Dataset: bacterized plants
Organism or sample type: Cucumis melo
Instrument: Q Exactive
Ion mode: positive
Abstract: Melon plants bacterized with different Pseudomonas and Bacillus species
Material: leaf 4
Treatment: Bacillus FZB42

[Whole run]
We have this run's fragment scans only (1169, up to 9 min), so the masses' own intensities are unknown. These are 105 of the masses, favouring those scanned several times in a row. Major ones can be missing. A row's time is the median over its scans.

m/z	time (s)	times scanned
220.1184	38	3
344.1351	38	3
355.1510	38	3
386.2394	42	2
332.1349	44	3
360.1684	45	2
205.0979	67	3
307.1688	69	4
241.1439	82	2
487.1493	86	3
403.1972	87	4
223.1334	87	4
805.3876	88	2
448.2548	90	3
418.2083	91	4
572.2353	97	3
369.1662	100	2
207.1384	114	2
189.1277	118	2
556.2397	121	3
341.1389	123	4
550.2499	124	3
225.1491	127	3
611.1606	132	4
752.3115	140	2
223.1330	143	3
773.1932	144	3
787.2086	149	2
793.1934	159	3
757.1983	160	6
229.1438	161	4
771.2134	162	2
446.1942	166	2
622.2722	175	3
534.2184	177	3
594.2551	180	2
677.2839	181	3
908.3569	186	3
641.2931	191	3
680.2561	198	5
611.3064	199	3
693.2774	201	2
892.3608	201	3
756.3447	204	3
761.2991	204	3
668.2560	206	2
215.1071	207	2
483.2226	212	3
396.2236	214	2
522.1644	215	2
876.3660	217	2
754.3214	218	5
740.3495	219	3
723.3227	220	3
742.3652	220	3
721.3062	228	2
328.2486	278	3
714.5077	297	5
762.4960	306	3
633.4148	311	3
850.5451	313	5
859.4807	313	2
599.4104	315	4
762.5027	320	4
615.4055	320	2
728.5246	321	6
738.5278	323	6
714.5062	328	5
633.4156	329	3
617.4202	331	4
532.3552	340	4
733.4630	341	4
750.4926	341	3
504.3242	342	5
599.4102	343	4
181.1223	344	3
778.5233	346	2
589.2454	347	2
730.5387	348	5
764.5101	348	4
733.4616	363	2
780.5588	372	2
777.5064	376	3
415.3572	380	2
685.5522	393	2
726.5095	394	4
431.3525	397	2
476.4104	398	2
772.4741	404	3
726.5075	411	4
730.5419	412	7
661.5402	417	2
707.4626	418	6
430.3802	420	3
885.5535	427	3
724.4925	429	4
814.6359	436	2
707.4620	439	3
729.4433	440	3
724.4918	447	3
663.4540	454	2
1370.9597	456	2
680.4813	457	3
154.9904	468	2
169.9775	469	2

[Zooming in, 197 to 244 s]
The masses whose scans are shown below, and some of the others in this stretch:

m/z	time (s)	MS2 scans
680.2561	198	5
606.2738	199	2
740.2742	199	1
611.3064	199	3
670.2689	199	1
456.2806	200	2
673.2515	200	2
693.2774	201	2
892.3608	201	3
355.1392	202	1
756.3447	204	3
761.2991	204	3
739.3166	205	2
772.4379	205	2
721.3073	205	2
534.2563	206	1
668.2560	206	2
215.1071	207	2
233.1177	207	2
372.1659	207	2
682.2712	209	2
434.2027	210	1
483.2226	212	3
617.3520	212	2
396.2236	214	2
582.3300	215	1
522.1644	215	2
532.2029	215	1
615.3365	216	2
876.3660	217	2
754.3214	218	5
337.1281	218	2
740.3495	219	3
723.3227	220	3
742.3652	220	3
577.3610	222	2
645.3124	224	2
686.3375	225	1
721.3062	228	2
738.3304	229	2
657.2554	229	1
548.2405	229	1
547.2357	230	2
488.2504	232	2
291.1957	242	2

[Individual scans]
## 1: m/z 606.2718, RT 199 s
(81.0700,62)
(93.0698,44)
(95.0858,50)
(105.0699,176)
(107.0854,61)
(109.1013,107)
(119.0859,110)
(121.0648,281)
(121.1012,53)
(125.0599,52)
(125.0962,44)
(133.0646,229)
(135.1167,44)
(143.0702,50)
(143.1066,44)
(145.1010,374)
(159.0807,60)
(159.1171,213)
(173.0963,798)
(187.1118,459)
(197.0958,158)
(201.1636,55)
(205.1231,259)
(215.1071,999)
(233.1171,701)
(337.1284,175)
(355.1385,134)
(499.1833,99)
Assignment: Candidate ion formulas, none certain: C34H40NO9+, score 0.17. Small ions: 159.1171 C12H15+, 145.1010 C11H13+, 125.0599 C7H9O2+, 121.1012 C9H13+, 121.0648 C8H9O+, 119.0859 C9H11+, 109.1013 C8H13+, 107.0854 C8H11+, 105.0699 C8H9+, 95.0858 C7H11+, 81.0700 C6H9+.

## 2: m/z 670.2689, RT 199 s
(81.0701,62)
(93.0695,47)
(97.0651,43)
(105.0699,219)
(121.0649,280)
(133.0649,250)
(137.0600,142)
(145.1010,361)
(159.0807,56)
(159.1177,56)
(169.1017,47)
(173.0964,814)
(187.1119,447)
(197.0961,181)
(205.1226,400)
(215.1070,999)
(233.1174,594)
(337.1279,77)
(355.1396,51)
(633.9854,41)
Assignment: Candidate ion formulas, none certain: C24H49NO18P+, score 0.22; C31H44NO15+, score 0.12; C29H45NNaO15+, score 0.11. Small ions: 159.1177 C12H15+, 145.1010 C11H13+, 121.0649 C8H9O+, 105.0699 C8H9+, 81.0701 C6H9+.

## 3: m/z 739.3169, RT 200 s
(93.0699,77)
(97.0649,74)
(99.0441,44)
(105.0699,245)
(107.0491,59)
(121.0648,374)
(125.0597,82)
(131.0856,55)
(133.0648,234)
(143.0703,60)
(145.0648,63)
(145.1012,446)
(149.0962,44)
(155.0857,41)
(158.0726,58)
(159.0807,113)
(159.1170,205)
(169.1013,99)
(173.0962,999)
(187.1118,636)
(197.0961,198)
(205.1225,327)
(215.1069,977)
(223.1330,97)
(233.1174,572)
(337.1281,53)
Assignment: Ion formula probably C36H51O16+. This ion alone may not settle the call.
Peak assignments:
- 337.1281 = C17H21O7+
- 233.1174 = C14H17O3+
- 223.1330 = C13H19O3+
- 215.1069 = C14H15O2+
- 205.1225 = C13H17O2+
- 197.0961 = C14H13O+
- 187.1118 = C13H15O+
- 173.0962 = C12H13O+
- 169.1013 = C13H13+
- 159.1170 = C12H15+
- 159.0807 = C11H11O+
- 155.0857 = C12H11+
- 149.0962 = C10H13O+
- 145.1012 = C11H13+
- 145.0648 = C10H9O+
- 143.0703 = C7H11O3+
- 133.0648 = C9H9O+
- 131.0856 = C10H11+
- 125.0597 = C7H9O2+
- 121.0648 = C8H9O+
- 107.0491 = C7H7O+
- 105.0699 = C8H9+
- 99.0441 = C5H7O2+
- 97.0649 = C6H9O+
- 93.0699 = C7H9+

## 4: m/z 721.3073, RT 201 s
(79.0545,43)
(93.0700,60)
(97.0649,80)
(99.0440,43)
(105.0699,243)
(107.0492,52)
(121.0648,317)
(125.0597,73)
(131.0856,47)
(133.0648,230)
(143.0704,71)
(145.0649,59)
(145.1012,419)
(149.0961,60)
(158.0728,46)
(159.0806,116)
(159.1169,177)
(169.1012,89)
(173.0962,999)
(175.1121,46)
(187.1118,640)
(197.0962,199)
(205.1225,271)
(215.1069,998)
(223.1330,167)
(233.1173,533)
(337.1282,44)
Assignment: Candidate ion formulas, none certain: C36H49O15+, score 0.77. The first would be C36H48O15 as [M+H]+. Under C36H49O15+: fragments: 337.1282 C17H21O7+, 233.1173 C14H17O3+, 223.1330 C13H19O3+, 215.1069 C14H15O2+, 205.1225 C13H17O2+, 197.0962 C14H13O+, 187.1118 C13H15O+, 175.1121 C12H15O+, 173.0962 C12H13O+, 169.1012 C13H13+, 159.1169 C12H15+, 159.0806 C11H11O+, 149.0961 C10H13O+, 145.1012 C11H13+, 145.0649 C10H9O+, 143.0704 C7H11O3+, 133.0648 C9H9O+, 131.0856 C10H11+, 125.0597 C7H9O2+, 121.0648 C8H9O+, 107.0492 C7H7O+, 105.0699 C8H9+, 99.0440 C5H7O2+, 97.0649 C6H9O+, 93.0700 C7H9+, 79.0545 C6H7+.

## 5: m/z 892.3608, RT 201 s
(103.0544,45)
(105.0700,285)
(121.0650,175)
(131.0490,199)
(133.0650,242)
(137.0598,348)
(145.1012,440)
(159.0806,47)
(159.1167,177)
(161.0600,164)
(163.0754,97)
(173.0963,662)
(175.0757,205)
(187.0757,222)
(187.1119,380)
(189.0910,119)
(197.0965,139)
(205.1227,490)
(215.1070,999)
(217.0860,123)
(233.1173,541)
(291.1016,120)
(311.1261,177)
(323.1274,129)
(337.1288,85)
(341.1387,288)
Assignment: Ion formula probably C43H58NO19+. A better scan would help confirm this.
Peak assignments:
- 341.1387 = C20H21O5+
- 337.1288 = C17H21O7+
- 323.1274 = C20H19O4+
- 291.1016 = C19H15O3+
- 233.1173 = C14H17O3+
- 217.0860 = C13H13O3+
- 215.1070 = C14H15O2+
- 205.1227 = C13H17O2+
- 197.0965 = C14H13O+
- 189.0910 = C12H13O2+
- 187.1119 = C13H15O+
- 187.0757 = C12H11O2+
- 175.0757 = C11H11O2+
- 173.0963 = C12H13O+
- 163.0754 = C10H11O2+
- 161.0600 = C10H9O2+
- 159.1167 = C12H15+
- 159.0806 = C11H11O+
- 145.1012 = C11H13+
- 137.0598 = C8H9O2+
- 133.0650 = C9H9O+
- 131.0490 = C9H7O+
- 121.0650 = C8H9O+
- 105.0700 = C8H9+
- 103.0544 = C8H7+

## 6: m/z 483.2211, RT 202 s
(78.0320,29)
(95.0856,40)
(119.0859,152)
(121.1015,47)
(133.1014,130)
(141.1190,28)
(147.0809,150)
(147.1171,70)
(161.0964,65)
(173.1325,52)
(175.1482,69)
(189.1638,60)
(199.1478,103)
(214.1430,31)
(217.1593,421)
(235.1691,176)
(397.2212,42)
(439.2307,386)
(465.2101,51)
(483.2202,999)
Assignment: Ion formula C24H35O10+; adduct and structure open. Likely class: Prenol lipids.
Peak assignments:
- 483.2202 = C24H35O10+ precursor
- 465.2101 = C24H33O9+ loss of H2O
- 397.2212 = C21H33O7+ loss of C3H2O3
- 235.1691 = C15H23O2+
- 217.1593 = C15H21O+
- 199.1478 = C15H19+
- 189.1638 = C14H21+
- 175.1482 = C13H19+
- 173.1325 = C13H17+
- 161.0964 = C11H13O+
- 147.1171 = C11H15+
- 147.0809 = C10H11O+
- 133.1014 = C10H13+
- 121.1015 = C9H13+
- 119.0859 = C9H11+
- 95.0856 = C7H11+

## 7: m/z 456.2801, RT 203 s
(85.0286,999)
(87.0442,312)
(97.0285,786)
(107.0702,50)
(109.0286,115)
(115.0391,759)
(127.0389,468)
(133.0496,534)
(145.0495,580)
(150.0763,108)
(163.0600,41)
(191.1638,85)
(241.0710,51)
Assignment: Tentatively CCCCCCCCOC1OC(COC2OC(C)C(O)C(O)C2O)C(O)C(O)C1O or a related isomer (C20H38O10, [M+NH4]+). Likely class: Fatty Acyls.
Peak assignments:
- 241.0710 = C11H13O6+
- 191.1638 = C10H23O3+
- 163.0600 = C6H11O5+
- 150.0763 = C5H12NO4+
- 145.0495 = C6H9O4+
- 133.0496 = C5H9O4+
- 127.0389 = C6H7O3+
- 115.0391 = C5H7O3+
- 109.0286 = C6H5O2+
- 107.0702 = C4H11O3+
- 97.0285 = C5H5O2+
- 87.0442 = C4H7O2+
- 85.0286 = C4H5O2+

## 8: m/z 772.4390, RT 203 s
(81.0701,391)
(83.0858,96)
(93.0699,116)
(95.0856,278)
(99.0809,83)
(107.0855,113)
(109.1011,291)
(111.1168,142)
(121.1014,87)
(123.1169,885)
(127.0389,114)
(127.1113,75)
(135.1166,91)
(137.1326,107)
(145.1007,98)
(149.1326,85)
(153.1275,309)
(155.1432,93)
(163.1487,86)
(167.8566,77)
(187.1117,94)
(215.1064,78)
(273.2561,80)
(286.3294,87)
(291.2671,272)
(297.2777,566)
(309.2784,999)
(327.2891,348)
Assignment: Small ions: 163.1487 C12H19+, 155.1432 C10H19O+, 153.1275 C10H17O+, 149.1326 C11H17+, 145.1007 C11H13+, 137.1326 C10H17+, 135.1166 C10H15+, 123.1169 C9H15+, 121.1014 C9H13+, 111.1168 C8H15+, 109.1011 C8H13+, 107.0855 C8H11+, 99.0809 C6H11O+, 95.0856 C7H11+, 93.0699 C7H9+, 83.0858 C6H11+, 81.0701 C6H9+.

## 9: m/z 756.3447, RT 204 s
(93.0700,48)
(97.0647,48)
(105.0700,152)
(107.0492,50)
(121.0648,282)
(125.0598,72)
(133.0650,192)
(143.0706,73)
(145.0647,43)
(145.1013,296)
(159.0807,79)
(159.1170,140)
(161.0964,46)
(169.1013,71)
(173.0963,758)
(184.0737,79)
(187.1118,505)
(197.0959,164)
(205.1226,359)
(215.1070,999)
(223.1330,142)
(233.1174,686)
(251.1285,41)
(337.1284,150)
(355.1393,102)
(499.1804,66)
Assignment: Ion formula probably C36H54NO16+.
Peak assignments:
- 499.1804 = C23H31O12+
- 355.1393 = C17H23O8+
- 337.1284 = C17H21O7+
- 251.1285 = C14H19O4+
- 233.1174 = C14H17O3+
- 223.1330 = C13H19O3+
- 215.1070 = C14H15O2+
- 205.1226 = C13H17O2+
- 197.0959 = C14H13O+
- 187.1118 = C13H15O+
- 173.0963 = C12H13O+
- 169.1013 = C13H13+
- 161.0964 = C11H13O+
- 159.1170 = C12H15+
- 159.0807 = C11H11O+
- 145.1013 = C11H13+
- 145.0647 = C10H9O+
- 143.0706 = C7H11O3+
- 133.0650 = C9H9O+
- 125.0598 = C7H9O2+
- 121.0648 = C8H9O+
- 107.0492 = C7H7O+
- 105.0700 = C8H9+
- 97.0647 = C6H9O+
- 93.0700 = C7H9+

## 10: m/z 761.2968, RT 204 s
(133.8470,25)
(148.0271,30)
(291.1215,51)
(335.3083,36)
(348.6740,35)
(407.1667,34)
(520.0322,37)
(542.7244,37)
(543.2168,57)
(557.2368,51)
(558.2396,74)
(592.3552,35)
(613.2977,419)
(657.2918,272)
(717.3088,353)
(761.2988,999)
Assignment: Ion C36H50NaO16+, likely [M+Na]+ of C36H50O16; structure open.
Peak assignments:
- 761.2988 = C36H50NaO16+ precursor
- 717.3088 = C35H50NaO14+ loss of CO2
- 613.2977 = C32H46NaO10+ loss of C4H4O6
- 407.1667 = C19H28NaO8+
- 291.1215 = C14H20NaO5+

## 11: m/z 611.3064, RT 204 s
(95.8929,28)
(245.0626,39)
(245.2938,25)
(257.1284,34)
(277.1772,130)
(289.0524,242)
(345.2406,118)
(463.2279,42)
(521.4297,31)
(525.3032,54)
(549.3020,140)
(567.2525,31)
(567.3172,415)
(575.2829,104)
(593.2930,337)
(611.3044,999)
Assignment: Ion C29H48NaO12+, likely [M+Na]+ of C29H48O12; structure open. Likely class: Prenol lipids.
Peak assignments:
- 611.3044 = C29H48NaO12+ precursor
- 593.2930 = C29H46NaO11+ loss of H2O
- 567.3172 = C28H48NaO10+ loss of CO2
- 549.3020 = C28H46NaO9+ loss of CH2O3
- 525.3032 = C26H46NaO9+ loss of C3H2O3
- 345.2406 = C20H34NaO3+
- 289.0524 = C9H14NaO9+
- 277.1772 = C15H26NaO3+
- 245.0626 = C8H14NaO7+

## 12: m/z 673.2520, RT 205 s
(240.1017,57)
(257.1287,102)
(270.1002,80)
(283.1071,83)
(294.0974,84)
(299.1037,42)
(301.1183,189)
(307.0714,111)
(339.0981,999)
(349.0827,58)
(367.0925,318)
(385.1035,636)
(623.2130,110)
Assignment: Ion C35H37N4O10+, likely [M+H]+ of C35H36N4O10; structure open. Likely class: Tetrapyrroles and derivatives.
Peak assignments:
- 623.2130 = C34H31N4O8+
- 385.1035 = C19H17N2O7+
- 367.0925 = C19H15N2O6+
- 349.0827 = C19H13N2O5+
- 339.0981 = C18H15N2O5+
- 307.0714 = C17H11N2O4+
- 301.1183 = C16H17N2O4+
- 299.1037 = C16H15N2O4+
- 294.0974 = C14H16NO6+
- 283.1071 = C16H15N2O3+
- 257.1287 = C15H17N2O2+
- 240.1017 = C15H14NO2+

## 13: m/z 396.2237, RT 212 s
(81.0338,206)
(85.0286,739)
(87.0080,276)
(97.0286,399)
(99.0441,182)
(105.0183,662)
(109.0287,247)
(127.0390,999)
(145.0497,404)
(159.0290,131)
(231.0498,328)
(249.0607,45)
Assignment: Ion C17H34NO9+, likely [M+NH4]+ of C17H30O9; structure open. Likely class: Fatty Acyls.
Peak assignments:
- 159.0290 = C6H7O5+
- 145.0497 = C6H9O4+
- 127.0390 = C6H7O3+
- 109.0287 = C6H5O2+
- 105.0183 = C3H5O4+
- 99.0441 = C5H7O2+
- 97.0286 = C5H5O2+
- 87.0080 = C3H3O3+
- 85.0286 = C4H5O2+
- 81.0338 = C5H5O+
Candidates for C17H30O9 [M+NH4]+, with the chance of each:
- CCCCCCCCOC1OC(COC(=O)CC(=O)O)C(O)C(O)C1O (in silico), p=17%
- not listed, p=83%

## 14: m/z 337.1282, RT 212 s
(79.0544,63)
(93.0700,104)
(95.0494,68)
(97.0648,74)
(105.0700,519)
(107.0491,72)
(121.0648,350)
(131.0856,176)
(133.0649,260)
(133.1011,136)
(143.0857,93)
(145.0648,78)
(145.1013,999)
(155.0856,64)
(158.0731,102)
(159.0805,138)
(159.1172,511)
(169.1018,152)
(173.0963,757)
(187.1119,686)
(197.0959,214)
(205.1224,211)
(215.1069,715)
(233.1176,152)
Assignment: Ion formula C17H21O7+; adduct and structure open.
Peak assignments:
- 233.1176 = C14H17O3+ loss of C3H4O4
- 215.1069 = C14H15O2+ loss of C3H6O5
- 205.1224 = C13H17O2+ loss of C4H4O5
- 197.0959 = C14H13O+ loss of C3H8O6
- 187.1119 = C13H15O+ loss of C4H6O6
- 173.0963 = C12H13O+ loss of C5H8O6
- 169.1018 = C13H13+ loss of C4H8O7
- 159.1172 = C12H15+ loss of C5H6O7
- 159.0805 = C11H11O+ loss of C6H10O6
- 158.0731 = C11H10O+•
- 155.0856 = C12H11+ loss of C5H10O7
- 145.1013 = C11H13+ loss of C6H8O7
- 145.0648 = C10H9O+ loss of C7H12O6
- 143.0857 = C11H11+ loss of C6H10O7
- 133.1011 = C10H13+
- 133.0649 = C9H9O+
- 131.0856 = C10H11+
- 121.0648 = C8H9O+
- 107.0491 = C7H7O+
- 105.0700 = C8H9+
- 97.0648 = C6H9O+
- 95.0494 = C6H7O+
- 93.0700 = C7H9+
- 79.0544 = C6H7+

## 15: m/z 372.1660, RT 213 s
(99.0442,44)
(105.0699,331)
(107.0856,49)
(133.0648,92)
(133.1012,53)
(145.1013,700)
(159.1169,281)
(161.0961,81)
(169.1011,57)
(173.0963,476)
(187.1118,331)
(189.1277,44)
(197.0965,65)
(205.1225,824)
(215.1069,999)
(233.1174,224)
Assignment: Ion C17H26NO8+, likely [M+NH4]+ of C17H22O8; structure open.
Peak assignments:
- 233.1174 = C14H17O3+ loss of C3H9NO5
- 215.1069 = C14H15O2+
- 205.1225 = C13H17O2+ loss of C4H9NO6
- 197.0965 = C14H13O+
- 189.1277 = C13H17O+ loss of C4H9NO7
- 187.1118 = C13H15O+ loss of C4H11NO7
- 173.0963 = C12H13O+ loss of C5H13NO7
- 169.1011 = C13H13+
- 161.0961 = C11H13O+
- 159.1169 = C12H15+
- 145.1013 = C11H13+
- 133.1012 = C10H13+
- 133.0648 = C9H9O+
- 107.0856 = C8H11+
- 105.0699 = C8H9+
- 99.0442 = C5H7O2+

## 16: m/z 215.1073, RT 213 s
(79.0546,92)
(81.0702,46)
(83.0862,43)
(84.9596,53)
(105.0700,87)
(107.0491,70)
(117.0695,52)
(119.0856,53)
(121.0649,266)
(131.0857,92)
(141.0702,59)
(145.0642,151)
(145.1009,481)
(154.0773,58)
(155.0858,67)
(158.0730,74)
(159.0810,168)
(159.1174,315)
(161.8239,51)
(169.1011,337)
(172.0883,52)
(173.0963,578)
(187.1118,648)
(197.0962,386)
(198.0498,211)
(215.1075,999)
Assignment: Ion formula C14H15O2+; adduct and structure open.
Peak assignments:
- 215.1075 = C14H15O2+ precursor
- 197.0962 = C14H13O+ loss of H2O
- 187.1118 = C13H15O+ loss of CO
- 173.0963 = C12H13O+ loss of C2H2O
- 169.1011 = C13H13+ loss of CH2O2
- 159.1174 = C12H15+ loss of C2O2
- 159.0810 = C11H11O+ loss of C3H4O
- 158.0730 = C11H10O+•
- 155.0858 = C12H11+ loss of C2H4O2
- 145.1009 = C11H13+ loss of C3H2O2
- 145.0642 = C10H9O+ loss of C4H6O
- 141.0702 = C11H9+ loss of C3H6O2
- 131.0857 = C10H11+ loss of C4H4O2
- 121.0649 = C8H9O+ loss of C6H6O
- 119.0856 = C9H11+ loss of C5H4O2
- 117.0695 = C9H9+ loss of C5H6O2
- 107.0491 = C7H7O+ loss of C7H8O
- 105.0700 = C8H9+ loss of C6H6O2
- 83.0862 = C6H11+ loss of C8H4O2
- 81.0702 = C6H9+ loss of C8H6O2
- 79.0546 = C6H7+ loss of C8H8O2

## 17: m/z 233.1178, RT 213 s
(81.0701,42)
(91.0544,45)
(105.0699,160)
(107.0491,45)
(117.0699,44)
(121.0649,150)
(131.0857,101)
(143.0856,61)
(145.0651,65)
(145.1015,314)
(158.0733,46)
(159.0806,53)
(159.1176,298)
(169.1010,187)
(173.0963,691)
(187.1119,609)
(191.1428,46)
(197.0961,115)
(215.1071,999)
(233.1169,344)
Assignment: Ion formula C14H17O3+; adduct and structure open.
Peak assignments:
- 233.1169 = C14H17O3+ precursor
- 215.1071 = C14H15O2+ loss of H2O
- 197.0961 = C14H13O+ loss of 2 H2O
- 187.1119 = C13H15O+ loss of CH2O2
- 173.0963 = C12H13O+ loss of C2H4O2
- 169.1010 = C13H13+ loss of CH2O2 + H2O
- 159.1176 = C12H15+ loss of C2H2O3
- 159.0806 = C11H11O+ loss of C3H6O2
- 145.1015 = C11H13+ loss of C3H4O3
- 145.0651 = C10H9O+ loss of C4H8O2
- 143.0856 = C11H11+ loss of C3H6O3
- 131.0857 = C10H11+ loss of C4H6O3
- 121.0649 = C8H9O+ loss of C6H8O2
- 117.0699 = C9H9+ loss of C5H8O3
- 107.0491 = C7H7O+ loss of C7H10O2
- 105.0699 = C8H9+ loss of C6H8O3
- 91.0544 = C7H7+ loss of C7H10O3
- 81.0701 = C6H9+ loss of C8H8O3

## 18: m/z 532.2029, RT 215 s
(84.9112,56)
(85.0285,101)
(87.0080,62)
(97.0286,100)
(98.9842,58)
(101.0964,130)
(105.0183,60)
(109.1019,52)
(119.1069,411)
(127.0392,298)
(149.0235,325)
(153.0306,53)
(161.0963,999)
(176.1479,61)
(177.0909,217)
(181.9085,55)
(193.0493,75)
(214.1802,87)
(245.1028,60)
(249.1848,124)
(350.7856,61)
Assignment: Ion C23H34NO13+, likely [M+NH4]+ of C23H30O13; structure open. A better scan would help confirm this.
Peak assignments:
- 249.1848 = C16H25O2+
- 245.1028 = C11H17O6+
- 214.1802 = C12H24NO2+
- 193.0493 = C10H9O4+
- 177.0909 = C11H13O2+
- 161.0963 = C11H13O+
- 149.0235 = C8H5O3+
- 127.0392 = C6H7O3+
- 119.1069 = C6H15O2+
- 109.1019 = C8H13+
- 105.0183 = C3H5O4+
- 101.0964 = C6H13O+
- 97.0286 = C5H5O2+
- 87.0080 = C3H3O3+
- 85.0285 = C4H5O2+

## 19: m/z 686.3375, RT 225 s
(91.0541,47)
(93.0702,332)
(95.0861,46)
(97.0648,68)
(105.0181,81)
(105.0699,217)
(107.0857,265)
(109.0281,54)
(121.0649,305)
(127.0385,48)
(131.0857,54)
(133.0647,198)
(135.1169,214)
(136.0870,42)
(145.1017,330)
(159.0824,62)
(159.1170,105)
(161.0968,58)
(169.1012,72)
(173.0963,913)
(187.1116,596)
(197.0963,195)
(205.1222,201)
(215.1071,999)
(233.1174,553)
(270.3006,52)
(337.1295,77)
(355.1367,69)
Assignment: Candidate ion formulas, none certain: C33H52NO14+, score 0.29. Small ions: 169.1012 C13H13+, 159.1170 C12H15+, 145.1017 C11H13+, 135.1169 C10H15+, 131.0857 C10H11+, 121.0649 C8H9O+, 107.0857 C8H11+, 105.0699 C8H9+, 105.0181 C3H5O4+, 97.0648 C6H9O+, 93.0702 C7H9+.

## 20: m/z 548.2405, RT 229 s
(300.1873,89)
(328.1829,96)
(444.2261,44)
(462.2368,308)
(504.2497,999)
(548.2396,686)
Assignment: Candidate ion formulas, none certain: C28H39NO8P+, score 0.11. Losses from the precursor: CO2 to 504.2497.

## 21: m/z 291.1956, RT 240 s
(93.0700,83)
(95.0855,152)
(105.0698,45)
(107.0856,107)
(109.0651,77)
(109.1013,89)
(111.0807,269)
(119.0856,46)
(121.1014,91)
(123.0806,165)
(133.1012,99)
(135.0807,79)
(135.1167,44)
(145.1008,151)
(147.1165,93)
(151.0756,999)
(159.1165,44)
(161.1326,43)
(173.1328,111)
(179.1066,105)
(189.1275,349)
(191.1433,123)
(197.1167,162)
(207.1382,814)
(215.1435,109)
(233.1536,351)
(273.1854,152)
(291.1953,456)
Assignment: Ion formula C18H27O3+; adduct and structure open.
Peak assignments:
- 291.1953 = C18H27O3+ precursor
- 273.1854 = C18H25O2+ loss of H2O
- 233.1536 = C15H21O2+ loss of C3H6O
- 215.1435 = C15H19O+ loss of C3H8O2
- 207.1382 = C13H19O2+ loss of C5H8O
- 197.1167 = C11H17O3+ loss of C7H10
- 191.1433 = C13H19O+ loss of C5H8O2
- 189.1275 = C13H17O+ loss of C5H10O2
- 179.1066 = C11H15O2+ loss of C7H12O
- 173.1328 = C13H17+ loss of C5H10O3
- 161.1326 = C12H17+ loss of C6H10O3
- 159.1165 = C12H15+ loss of C6H12O3
- 151.0756 = C9H11O2+ loss of C9H16O
- 147.1165 = C11H15+ loss of C7H12O3
- 145.1008 = C11H13+ loss of C7H14O3
- 135.1167 = C10H15+ loss of C8H12O3
- 135.0807 = C9H11O+ loss of C9H16O2
- 133.1012 = C10H13+ loss of C8H14O3
- 123.0806 = C8H11O+ loss of C10H16O2
- 121.1014 = C9H13+ loss of C9H14O3
- 119.0856 = C9H11+ loss of C9H16O3
- 111.0807 = C7H11O+ loss of C11H16O2
- 109.1013 = C8H13+ loss of C10H14O3
- 109.0651 = C7H9O+ loss of C11H18O2
- 107.0856 = C8H11+ loss of C10H16O3
- 105.0698 = C8H9+ loss of C10H18O3
- 95.0855 = C7H11+ loss of C11H16O3
- 93.0700 = C7H9+ loss of C11H18O3

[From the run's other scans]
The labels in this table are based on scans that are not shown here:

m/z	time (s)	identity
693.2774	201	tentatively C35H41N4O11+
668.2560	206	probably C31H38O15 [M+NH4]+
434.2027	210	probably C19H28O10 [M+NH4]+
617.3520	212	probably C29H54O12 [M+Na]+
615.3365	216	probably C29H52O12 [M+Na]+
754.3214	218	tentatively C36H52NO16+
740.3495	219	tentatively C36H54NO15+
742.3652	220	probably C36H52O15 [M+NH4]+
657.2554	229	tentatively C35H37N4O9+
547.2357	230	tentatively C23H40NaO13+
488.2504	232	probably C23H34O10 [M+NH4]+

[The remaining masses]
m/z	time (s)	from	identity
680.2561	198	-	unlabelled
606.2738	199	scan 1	unlabelled
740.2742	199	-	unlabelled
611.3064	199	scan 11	probably C29H48O12 [M+Na]+
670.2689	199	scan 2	unlabelled
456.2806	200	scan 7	tentatively CCCCCCCCOC1OC(COC2OC(C)C(O)C(O)C2O)C(O)C(O)C1O or an isomer, C20H38O10 [M+NH4]+
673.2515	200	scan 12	probably C35H36N4O10 [M+H]+
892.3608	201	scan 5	tentatively C43H58NO19+
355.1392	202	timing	probably [M+H]+ of the molecule that gives 372.1659 (C17H22O8)
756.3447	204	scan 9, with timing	probably [M+NH4]+ of the molecule that gives 761.2991 (C36H50O16)
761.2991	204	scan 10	probably C36H50O16 [M+Na]+
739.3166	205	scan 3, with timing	probably [M+H]+ of the molecule that gives 761.2991 (C36H50O16)
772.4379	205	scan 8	unlabelled
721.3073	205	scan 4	unlabelled
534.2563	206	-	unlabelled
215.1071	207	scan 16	C14H15O2+
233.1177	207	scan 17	C14H17O3+
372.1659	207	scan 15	probably C17H22O8 [M+NH4]+
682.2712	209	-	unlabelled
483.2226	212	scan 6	C24H35O10+
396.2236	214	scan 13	probably C17H30O9 [M+NH4]+
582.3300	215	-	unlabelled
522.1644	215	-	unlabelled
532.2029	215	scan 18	probably C23H30O13 [M+NH4]+
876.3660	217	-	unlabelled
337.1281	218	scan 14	C17H21O7+
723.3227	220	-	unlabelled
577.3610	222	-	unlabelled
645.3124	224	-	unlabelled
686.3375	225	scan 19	unlabelled
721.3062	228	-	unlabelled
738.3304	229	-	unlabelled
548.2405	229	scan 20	unlabelled
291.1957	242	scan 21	C18H27O3+

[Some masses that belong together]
- At 204 s, 3 masses probably come from one molecule, C36H50O16: 761.2991 [M+Na]+, 739.3166 [M+H]+ and 756.3447 [M+NH4]+.
- At 207 s, 2 masses probably come from one molecule, C17H22O8: 372.1659 [M+NH4]+ and 355.1392 [M+H]+.